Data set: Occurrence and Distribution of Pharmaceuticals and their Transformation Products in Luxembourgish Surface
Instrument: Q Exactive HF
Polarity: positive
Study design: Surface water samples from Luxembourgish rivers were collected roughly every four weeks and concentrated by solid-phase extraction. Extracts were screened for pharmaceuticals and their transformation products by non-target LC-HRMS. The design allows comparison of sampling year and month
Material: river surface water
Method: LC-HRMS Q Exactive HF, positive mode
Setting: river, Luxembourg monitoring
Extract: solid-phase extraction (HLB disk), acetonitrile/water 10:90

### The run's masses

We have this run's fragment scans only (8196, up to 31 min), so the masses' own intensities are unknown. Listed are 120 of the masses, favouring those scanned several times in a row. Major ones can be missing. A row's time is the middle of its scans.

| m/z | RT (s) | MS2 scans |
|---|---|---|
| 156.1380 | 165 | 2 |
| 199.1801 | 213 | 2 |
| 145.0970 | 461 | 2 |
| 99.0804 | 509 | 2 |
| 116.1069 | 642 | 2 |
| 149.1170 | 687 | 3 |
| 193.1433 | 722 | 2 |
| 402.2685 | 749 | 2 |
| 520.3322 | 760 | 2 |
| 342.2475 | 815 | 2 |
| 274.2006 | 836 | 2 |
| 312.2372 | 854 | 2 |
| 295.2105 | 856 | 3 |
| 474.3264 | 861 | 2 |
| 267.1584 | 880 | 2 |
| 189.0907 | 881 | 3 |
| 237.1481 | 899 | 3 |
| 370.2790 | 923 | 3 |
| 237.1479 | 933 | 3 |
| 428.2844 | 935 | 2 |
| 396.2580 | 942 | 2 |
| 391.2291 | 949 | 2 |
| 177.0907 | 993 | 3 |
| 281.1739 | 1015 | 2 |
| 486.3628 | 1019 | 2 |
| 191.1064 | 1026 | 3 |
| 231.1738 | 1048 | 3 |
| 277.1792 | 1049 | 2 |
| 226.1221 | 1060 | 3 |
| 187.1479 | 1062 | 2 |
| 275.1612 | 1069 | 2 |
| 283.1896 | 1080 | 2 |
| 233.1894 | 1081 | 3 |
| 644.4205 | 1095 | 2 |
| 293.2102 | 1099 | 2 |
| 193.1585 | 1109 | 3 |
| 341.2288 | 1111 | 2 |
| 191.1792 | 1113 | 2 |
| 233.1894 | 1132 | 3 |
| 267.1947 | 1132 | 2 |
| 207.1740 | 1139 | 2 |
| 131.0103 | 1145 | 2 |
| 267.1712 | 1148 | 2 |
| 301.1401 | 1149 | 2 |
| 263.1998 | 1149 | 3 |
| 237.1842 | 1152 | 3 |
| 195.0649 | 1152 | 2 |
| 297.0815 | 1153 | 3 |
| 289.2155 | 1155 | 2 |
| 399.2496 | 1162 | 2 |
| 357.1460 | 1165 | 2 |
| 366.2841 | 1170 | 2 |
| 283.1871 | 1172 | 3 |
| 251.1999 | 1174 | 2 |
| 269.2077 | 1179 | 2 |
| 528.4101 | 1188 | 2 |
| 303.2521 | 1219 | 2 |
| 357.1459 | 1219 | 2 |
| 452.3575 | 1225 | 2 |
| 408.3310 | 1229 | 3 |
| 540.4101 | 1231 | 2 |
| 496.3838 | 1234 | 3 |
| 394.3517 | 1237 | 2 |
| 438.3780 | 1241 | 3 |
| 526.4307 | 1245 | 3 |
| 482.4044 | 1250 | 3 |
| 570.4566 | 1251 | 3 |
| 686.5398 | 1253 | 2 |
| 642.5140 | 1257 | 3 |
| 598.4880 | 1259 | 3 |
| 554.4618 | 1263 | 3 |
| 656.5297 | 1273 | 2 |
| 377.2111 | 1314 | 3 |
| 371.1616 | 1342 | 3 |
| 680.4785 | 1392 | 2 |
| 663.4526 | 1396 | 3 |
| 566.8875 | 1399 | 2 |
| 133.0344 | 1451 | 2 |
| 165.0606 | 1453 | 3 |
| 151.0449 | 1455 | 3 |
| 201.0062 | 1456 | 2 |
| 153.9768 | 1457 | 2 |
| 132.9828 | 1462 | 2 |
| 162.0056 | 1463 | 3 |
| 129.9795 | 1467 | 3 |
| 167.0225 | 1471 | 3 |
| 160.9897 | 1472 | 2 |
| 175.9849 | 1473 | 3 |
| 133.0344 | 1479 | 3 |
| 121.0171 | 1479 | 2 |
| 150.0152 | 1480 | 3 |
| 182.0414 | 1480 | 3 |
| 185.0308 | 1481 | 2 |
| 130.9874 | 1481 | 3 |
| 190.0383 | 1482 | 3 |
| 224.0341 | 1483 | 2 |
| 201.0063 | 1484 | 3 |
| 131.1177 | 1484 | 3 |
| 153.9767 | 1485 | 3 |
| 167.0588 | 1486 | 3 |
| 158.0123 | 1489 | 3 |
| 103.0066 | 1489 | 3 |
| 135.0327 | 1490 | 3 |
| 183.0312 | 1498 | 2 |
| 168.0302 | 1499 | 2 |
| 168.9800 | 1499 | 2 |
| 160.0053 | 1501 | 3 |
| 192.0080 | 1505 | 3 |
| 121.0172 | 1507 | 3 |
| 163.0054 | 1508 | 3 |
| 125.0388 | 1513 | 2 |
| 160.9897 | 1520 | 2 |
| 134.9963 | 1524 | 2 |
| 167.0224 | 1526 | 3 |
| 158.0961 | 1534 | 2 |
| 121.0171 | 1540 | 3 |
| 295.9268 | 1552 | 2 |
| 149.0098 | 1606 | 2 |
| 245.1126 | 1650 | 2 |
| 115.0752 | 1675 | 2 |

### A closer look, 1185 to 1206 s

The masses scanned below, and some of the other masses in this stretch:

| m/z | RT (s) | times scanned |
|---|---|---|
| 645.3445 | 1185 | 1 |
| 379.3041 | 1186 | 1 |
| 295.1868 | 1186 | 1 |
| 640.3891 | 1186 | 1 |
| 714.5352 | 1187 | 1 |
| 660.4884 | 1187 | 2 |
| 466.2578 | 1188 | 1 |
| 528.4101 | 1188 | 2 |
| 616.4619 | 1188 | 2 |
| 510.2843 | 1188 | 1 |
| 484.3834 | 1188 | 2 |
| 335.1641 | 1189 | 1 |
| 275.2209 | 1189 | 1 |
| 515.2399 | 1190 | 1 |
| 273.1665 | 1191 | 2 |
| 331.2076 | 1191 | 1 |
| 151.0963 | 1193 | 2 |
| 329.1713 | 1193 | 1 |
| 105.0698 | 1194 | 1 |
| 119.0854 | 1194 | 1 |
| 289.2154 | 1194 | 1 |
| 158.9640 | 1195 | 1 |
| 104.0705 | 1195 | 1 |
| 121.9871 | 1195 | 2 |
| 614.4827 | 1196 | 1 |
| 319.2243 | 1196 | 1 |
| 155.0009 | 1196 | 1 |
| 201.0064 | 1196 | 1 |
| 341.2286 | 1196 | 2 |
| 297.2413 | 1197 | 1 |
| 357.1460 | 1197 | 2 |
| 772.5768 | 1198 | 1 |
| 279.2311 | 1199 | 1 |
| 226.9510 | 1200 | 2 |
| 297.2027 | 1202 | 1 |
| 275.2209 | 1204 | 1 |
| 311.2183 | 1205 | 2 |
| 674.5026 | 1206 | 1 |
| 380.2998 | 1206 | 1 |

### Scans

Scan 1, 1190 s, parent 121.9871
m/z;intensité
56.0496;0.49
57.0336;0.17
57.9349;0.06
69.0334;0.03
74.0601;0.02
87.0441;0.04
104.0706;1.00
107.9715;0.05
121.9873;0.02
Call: Reads as inorganic or metal-containing ion. A better scan would help confirm this. Confidence 0.73.

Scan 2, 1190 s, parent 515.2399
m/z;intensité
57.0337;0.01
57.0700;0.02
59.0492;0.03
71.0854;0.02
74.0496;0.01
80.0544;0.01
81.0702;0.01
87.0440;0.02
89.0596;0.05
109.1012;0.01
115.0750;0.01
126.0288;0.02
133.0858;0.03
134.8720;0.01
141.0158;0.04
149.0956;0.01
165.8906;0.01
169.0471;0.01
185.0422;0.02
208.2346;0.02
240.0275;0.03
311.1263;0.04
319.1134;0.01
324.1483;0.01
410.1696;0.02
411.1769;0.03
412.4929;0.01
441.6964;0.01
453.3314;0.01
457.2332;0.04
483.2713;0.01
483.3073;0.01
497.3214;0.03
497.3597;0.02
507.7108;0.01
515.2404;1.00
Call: Ion formula probably C30H36NaO6+. Confidence 0.60.
Peak assignments: m/z 57.0337 C3H5O+; m/z 57.0700 C4H9+; m/z 59.0492 C3H7O+; m/z 71.0854 C5H11+; m/z 81.0702 C6H9+; m/z 87.0440 C4H7O2+; m/z 109.1012 C8H13+; m/z 115.0750 C6H11O2+; m/z 141.0158 C4H6NaO4+; m/z 149.0956 C10H13O+; m/z 169.0471 C6H10NaO4+; m/z 185.0422 C6H10NaO5+; m/z 319.1134 C15H20NaO6+; m/z 324.1483 C22H21NaO+•; m/z 410.1696 C22H27NaO6+•; m/z 411.1769 C22H28NaO6+; m/z 457.2332 C28H34NaO4+ (C2H2O2 lost); m/z 515.2404 C30H36NaO6+ precursor

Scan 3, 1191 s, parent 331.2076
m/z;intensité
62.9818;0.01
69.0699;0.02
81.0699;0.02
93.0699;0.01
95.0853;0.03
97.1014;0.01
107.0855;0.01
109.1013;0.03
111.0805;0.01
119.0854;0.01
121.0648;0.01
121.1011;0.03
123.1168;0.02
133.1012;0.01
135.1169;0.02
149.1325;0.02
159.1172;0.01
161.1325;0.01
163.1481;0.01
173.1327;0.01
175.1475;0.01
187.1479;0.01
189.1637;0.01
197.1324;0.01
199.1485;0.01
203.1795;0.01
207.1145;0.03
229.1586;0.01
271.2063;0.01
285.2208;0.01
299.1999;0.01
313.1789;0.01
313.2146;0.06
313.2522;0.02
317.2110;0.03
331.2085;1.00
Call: By mass alone: 173.1327 C13H17+, 163.1481 C12H19+, 161.1325 C12H17+, 159.1172 C12H15+, 149.1325 C11H17+, 135.1169 C10H15+, 133.1012 C10H13+, 123.1168 C9H15+, 121.1011 C9H13+, 119.0854 C9H11+, 109.1013 C8H13+, 107.0855 C8H11+, 97.1014 C7H13+, 95.0853 C7H11+, 93.0699 C7H9+, 81.0699 C6H9+, 69.0699 C5H9+.

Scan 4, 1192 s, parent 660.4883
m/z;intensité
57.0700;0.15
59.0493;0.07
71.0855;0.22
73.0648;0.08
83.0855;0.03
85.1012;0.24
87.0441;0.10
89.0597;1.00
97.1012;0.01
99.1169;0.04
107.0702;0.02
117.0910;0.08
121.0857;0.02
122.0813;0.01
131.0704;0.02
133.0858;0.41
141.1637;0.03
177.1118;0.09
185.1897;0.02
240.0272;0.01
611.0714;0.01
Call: Tentatively CCCCCCCCCCOCCOCCOCCOCCOCCOCCOCCOCCOCCOCCOCCO or a related isomer (C32H66O12, [M+NH4]+). Confidence 0.61. Class: Organooxygen compounds.
Peak assignments: m/z 57.0700 C4H9+; m/z 59.0493 C3H7O+; m/z 71.0855 C5H11+; m/z 73.0648 C4H9O+; m/z 85.1012 C6H13+; m/z 87.0441 C4H7O2+; m/z 89.0597 C4H9O2+; m/z 117.0910 C6H13O2+; m/z 133.0858 C6H13O3+; m/z 177.1118 C8H17O4+

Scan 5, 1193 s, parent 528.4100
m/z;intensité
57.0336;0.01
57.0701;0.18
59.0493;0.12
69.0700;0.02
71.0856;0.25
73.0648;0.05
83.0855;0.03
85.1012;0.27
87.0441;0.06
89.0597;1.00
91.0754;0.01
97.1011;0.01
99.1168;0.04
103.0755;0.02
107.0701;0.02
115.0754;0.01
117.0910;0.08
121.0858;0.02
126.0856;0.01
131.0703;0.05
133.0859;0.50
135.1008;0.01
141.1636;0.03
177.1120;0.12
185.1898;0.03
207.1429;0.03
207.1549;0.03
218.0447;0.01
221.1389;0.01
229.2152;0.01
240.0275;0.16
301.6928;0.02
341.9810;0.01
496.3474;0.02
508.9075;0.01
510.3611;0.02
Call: Tentatively CCCCCCCCCCOCCOCCOCCOCCOCCOCCOCCOCCO or a related isomer (C26H54O9, [M+NH4]+). Confidence 0.70. Class: Organooxygen compounds.
Peak assignments: m/z 57.0701 C4H9+; m/z 59.0493 C3H7O+; m/z 71.0856 C5H11+; m/z 73.0648 C4H9O+; m/z 85.1012 C6H13+; m/z 87.0441 C4H7O2+; m/z 89.0597 C4H9O2+; m/z 117.0910 C6H13O2+; m/z 131.0703 C6H11O3+; m/z 133.0859 C6H13O3+; m/z 177.1120 C8H17O4+

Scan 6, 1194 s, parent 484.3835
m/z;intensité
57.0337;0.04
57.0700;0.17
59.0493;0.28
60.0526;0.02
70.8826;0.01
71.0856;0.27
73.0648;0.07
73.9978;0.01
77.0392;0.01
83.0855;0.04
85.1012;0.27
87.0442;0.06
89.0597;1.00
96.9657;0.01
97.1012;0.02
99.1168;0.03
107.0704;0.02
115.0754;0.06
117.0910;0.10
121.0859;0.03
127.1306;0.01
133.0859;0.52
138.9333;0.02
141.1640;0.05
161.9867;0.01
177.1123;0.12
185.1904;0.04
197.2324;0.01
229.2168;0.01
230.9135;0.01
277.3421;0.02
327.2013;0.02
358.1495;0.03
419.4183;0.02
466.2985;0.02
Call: Tentatively CCCCCCCCCCOCCOCCOCCOCCOCCOCCOCCO or a related isomer (C24H50O8, [M+NH4]+). Confidence 0.65. Class: Organooxygen compounds.
Peak assignments: m/z 57.0700 C4H9+; m/z 59.0493 C3H7O+; m/z 71.0856 C5H11+; m/z 73.0648 C4H9O+; m/z 85.1012 C6H13+; m/z 87.0442 C4H7O2+; m/z 89.0597 C4H9O2+; m/z 115.0754 C6H11O2+; m/z 117.0910 C6H13O2+; m/z 133.0859 C6H13O3+; m/z 141.1640 C10H21+; m/z 177.1123 C8H17O4+

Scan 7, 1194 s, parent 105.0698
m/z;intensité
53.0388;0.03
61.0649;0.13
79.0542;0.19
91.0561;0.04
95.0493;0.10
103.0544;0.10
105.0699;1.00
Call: The ion is C8H9+.

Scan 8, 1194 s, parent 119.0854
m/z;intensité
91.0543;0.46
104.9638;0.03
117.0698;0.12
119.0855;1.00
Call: The ion is C9H11+. Possibly formed in the source. Confidence 1.00.
Peak assignments: m/z 91.0543 C7H7+ (C2H4 lost); m/z 119.0855 C9H11+ precursor

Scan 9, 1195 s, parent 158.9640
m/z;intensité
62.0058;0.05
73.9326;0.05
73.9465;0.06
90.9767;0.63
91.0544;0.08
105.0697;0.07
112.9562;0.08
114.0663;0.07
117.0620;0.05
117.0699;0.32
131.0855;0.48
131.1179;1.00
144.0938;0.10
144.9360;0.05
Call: Reads as salt cluster ion. A better scan would help confirm this. Confidence 0.78.

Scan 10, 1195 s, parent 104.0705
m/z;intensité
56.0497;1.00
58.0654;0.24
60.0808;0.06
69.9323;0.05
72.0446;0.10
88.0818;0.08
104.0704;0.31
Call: C4H10NO2+; most likely C4H9NO2 as [M+H]+. No structure assigned. Confidence 0.85.
Peak assignments: m/z 56.0497 C3H6N+ (CH4O2 lost); m/z 58.0654 C3H8N+ (CH2O2 lost); m/z 60.0808 C3H10N+ (CO2 lost); m/z 72.0446 C3H6NO+ (CH4O lost); m/z 104.0704 C4H10NO2+ precursor

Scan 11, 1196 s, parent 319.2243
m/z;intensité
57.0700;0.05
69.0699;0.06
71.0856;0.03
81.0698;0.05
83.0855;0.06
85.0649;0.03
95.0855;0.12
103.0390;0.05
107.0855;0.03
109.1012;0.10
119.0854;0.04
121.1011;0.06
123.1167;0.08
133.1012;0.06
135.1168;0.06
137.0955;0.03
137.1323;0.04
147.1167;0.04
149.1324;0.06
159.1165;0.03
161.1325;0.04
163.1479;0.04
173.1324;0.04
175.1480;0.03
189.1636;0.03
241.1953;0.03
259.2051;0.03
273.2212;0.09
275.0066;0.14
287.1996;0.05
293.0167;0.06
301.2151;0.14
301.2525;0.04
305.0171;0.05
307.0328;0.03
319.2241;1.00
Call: Ion formula probably C18H32NaO3+. A better scan would help confirm this. Confidence 0.73.
Peak assignments: m/z 57.0700 C4H9+; m/z 69.0699 C5H9+; m/z 71.0856 C5H11+; m/z 81.0698 C6H9+; m/z 83.0855 C6H11+; m/z 85.0649 C5H9O+; m/z 95.0855 C7H11+; m/z 103.0390 C4H7O3+; m/z 107.0855 C8H11+; m/z 109.1012 C8H13+; m/z 119.0854 C9H11+; m/z 121.1011 C9H13+; m/z 123.1167 C9H15+; m/z 133.1012 C10H13+; m/z 135.1168 C10H15+; m/z 137.0955 C9H13O+; m/z 137.1323 C10H17+; m/z 147.1167 C11H15+; m/z 149.1324 C11H17+; m/z 159.1165 C12H15+; m/z 161.1325 C12H17+; m/z 163.1479 C12H19+; m/z 173.1324 C13H17+; m/z 175.1480 C13H19+; m/z 189.1636 C14H21+; m/z 241.1953 C18H25+; m/z 259.2051 C18H27O+; m/z 287.1996 C17H28NaO2+ (CH4O lost); m/z 301.2151 C18H30NaO2+ (H2O lost); m/z 319.2241 C18H32NaO3+ precursor

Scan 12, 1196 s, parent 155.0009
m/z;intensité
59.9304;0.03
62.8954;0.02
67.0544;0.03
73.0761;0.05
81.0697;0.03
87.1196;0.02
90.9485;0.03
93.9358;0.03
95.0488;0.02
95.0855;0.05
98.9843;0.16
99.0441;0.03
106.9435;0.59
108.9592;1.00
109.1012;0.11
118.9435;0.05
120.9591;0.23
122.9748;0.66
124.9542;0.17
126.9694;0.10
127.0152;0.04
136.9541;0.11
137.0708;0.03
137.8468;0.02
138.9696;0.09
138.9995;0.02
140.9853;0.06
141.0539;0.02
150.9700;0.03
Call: Precursor loses C2H4 to 126.9694, CH4O to 122.9748, C2H6O to 108.9592.

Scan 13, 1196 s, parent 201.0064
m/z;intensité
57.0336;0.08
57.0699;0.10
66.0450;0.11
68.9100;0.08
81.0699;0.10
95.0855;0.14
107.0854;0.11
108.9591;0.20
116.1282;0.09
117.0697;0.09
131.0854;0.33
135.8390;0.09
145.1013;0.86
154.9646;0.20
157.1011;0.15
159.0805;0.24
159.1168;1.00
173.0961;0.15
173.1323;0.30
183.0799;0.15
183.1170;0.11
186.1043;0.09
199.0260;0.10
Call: Precursor loses C2H6O to 154.9646. By mass alone: 57.0336 C3H5O+.

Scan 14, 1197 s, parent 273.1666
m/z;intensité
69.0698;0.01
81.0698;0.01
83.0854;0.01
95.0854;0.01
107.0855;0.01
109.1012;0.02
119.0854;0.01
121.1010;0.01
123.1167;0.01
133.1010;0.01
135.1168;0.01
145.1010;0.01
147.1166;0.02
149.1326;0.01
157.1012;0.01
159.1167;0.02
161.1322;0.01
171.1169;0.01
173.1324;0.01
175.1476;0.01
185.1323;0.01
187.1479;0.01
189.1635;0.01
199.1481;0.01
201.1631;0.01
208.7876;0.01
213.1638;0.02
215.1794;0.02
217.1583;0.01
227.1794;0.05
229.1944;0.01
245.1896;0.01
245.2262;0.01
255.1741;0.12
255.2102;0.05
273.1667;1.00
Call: By mass alone: 173.1324 C13H17+, 171.1169 C13H15+, 161.1322 C12H17+, 159.1167 C12H15+, 157.1012 C12H13+, 149.1326 C11H17+, 147.1166 C11H15+, 145.1010 C11H13+, 135.1168 C10H15+, 133.1010 C10H13+, 123.1167 C9H15+, 121.1010 C9H13+, 119.0854 C9H11+, 109.1012 C8H13+, 107.0855 C8H11+, 95.0854 C7H11+, 83.0854 C6H11+, 81.0698 C6H9+, 69.0698 C5H9+.

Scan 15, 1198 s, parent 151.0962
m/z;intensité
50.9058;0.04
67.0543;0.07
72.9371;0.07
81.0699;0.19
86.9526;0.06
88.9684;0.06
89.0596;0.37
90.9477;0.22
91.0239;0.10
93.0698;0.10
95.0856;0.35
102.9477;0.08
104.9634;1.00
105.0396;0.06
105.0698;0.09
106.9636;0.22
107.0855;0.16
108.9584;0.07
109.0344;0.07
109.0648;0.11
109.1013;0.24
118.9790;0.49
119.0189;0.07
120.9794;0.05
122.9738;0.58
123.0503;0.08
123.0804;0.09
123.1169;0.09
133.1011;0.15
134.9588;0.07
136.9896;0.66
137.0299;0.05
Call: C6H15O4+; most likely C6H14O4 as [M+H]+. No structure assigned. Much of the strong signal is not assigned to this ion.

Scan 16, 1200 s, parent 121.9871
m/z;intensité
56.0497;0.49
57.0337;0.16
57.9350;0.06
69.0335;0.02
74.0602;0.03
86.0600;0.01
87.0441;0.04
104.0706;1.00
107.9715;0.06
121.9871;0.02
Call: Reads as inorganic or metal-containing ion. A better scan would help confirm this. Confidence 0.75.

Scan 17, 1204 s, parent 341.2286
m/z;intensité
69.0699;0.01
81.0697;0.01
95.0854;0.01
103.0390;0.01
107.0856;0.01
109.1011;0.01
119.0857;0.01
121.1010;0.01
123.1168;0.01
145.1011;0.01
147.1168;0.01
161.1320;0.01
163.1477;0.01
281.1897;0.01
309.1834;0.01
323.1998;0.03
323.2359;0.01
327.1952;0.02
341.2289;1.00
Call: By mass alone: 163.1477 C12H19+, 161.1320 C12H17+, 147.1168 C11H15+, 145.1011 C11H13+, 123.1168 C9H15+, 121.1010 C9H13+, 119.0857 C9H11+, 109.1011 C8H13+, 107.0856 C8H11+, 103.0390 C4H7O3+, 95.0854 C7H11+, 81.0697 C6H9+, 69.0699 C5H9+.

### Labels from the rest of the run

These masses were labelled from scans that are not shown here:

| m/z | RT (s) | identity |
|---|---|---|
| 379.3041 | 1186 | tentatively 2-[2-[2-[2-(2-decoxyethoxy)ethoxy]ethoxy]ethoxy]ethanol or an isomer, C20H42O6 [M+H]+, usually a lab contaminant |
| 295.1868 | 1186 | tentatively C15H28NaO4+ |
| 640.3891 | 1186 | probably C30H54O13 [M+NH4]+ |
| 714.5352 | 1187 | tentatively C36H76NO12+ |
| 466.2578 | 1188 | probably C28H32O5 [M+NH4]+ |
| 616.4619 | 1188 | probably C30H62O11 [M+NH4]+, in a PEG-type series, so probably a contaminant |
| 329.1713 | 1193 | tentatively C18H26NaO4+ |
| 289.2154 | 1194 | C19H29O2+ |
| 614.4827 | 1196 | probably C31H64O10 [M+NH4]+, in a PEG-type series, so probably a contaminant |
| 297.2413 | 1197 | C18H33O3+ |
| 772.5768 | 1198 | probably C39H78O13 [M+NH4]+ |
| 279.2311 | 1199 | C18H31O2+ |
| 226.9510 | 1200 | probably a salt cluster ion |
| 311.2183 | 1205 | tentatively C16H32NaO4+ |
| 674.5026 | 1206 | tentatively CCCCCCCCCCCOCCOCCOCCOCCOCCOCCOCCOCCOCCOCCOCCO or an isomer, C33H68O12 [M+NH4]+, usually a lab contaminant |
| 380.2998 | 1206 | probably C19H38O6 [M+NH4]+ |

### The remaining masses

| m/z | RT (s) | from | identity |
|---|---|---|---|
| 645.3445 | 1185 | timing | probably [M+Na]+ of the molecule that gives 640.3891 (C30H54O13) |
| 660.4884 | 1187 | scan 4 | tentatively CCCCCCCCCCOCCOCCOCCOCCOCCOCCOCCOCCOCCOCCOCCO or an isomer, C32H66O12 [M+NH4]+, usually a lab contaminant |
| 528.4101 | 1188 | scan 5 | tentatively CCCCCCCCCCOCCOCCOCCOCCOCCOCCOCCOCCO or an isomer, C26H54O9 [M+NH4]+, usually a lab contaminant |
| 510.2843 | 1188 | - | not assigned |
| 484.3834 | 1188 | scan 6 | tentatively CCCCCCCCCCOCCOCCOCCOCCOCCOCCOCCO or an isomer, C24H50O8 [M+NH4]+, usually a lab contaminant |
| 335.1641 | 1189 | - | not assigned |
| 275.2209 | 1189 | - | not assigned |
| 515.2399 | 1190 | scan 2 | tentatively C30H36NaO6+ |
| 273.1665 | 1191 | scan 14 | not assigned |
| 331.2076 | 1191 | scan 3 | not assigned |
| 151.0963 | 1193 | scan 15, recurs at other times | probably C6H14O4 [M+H]+ (the spectrum may be mixed) (perhaps background, or a peak's tail) |
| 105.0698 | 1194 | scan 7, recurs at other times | probably C8H9+ (perhaps background, or a peak's tail) |
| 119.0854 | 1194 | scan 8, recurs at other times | C9H11+ (perhaps background, or a peak's tail) |
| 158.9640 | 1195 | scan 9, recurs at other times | probably a salt cluster ion (perhaps background, or a peak's tail) |
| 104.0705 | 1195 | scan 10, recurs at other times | probably C4H9NO2 [M+H]+ (perhaps background, or a peak's tail) |
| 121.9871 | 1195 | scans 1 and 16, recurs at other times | probably an inorganic or metal-containing ion (perhaps background, or a peak's tail) |
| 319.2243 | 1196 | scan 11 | tentatively C18H32NaO3+ |
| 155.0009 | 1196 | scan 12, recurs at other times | not assigned (perhaps background, or a peak's tail) |
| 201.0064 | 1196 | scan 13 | not assigned |
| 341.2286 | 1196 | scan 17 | not assigned |
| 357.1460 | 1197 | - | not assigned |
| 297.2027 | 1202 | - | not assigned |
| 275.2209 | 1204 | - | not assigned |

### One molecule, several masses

- At 1186 s, 2 masses probably come from one molecule, C30H54O13: 640.3891 [M+NH4]+ and 645.3445 [M+Na]+.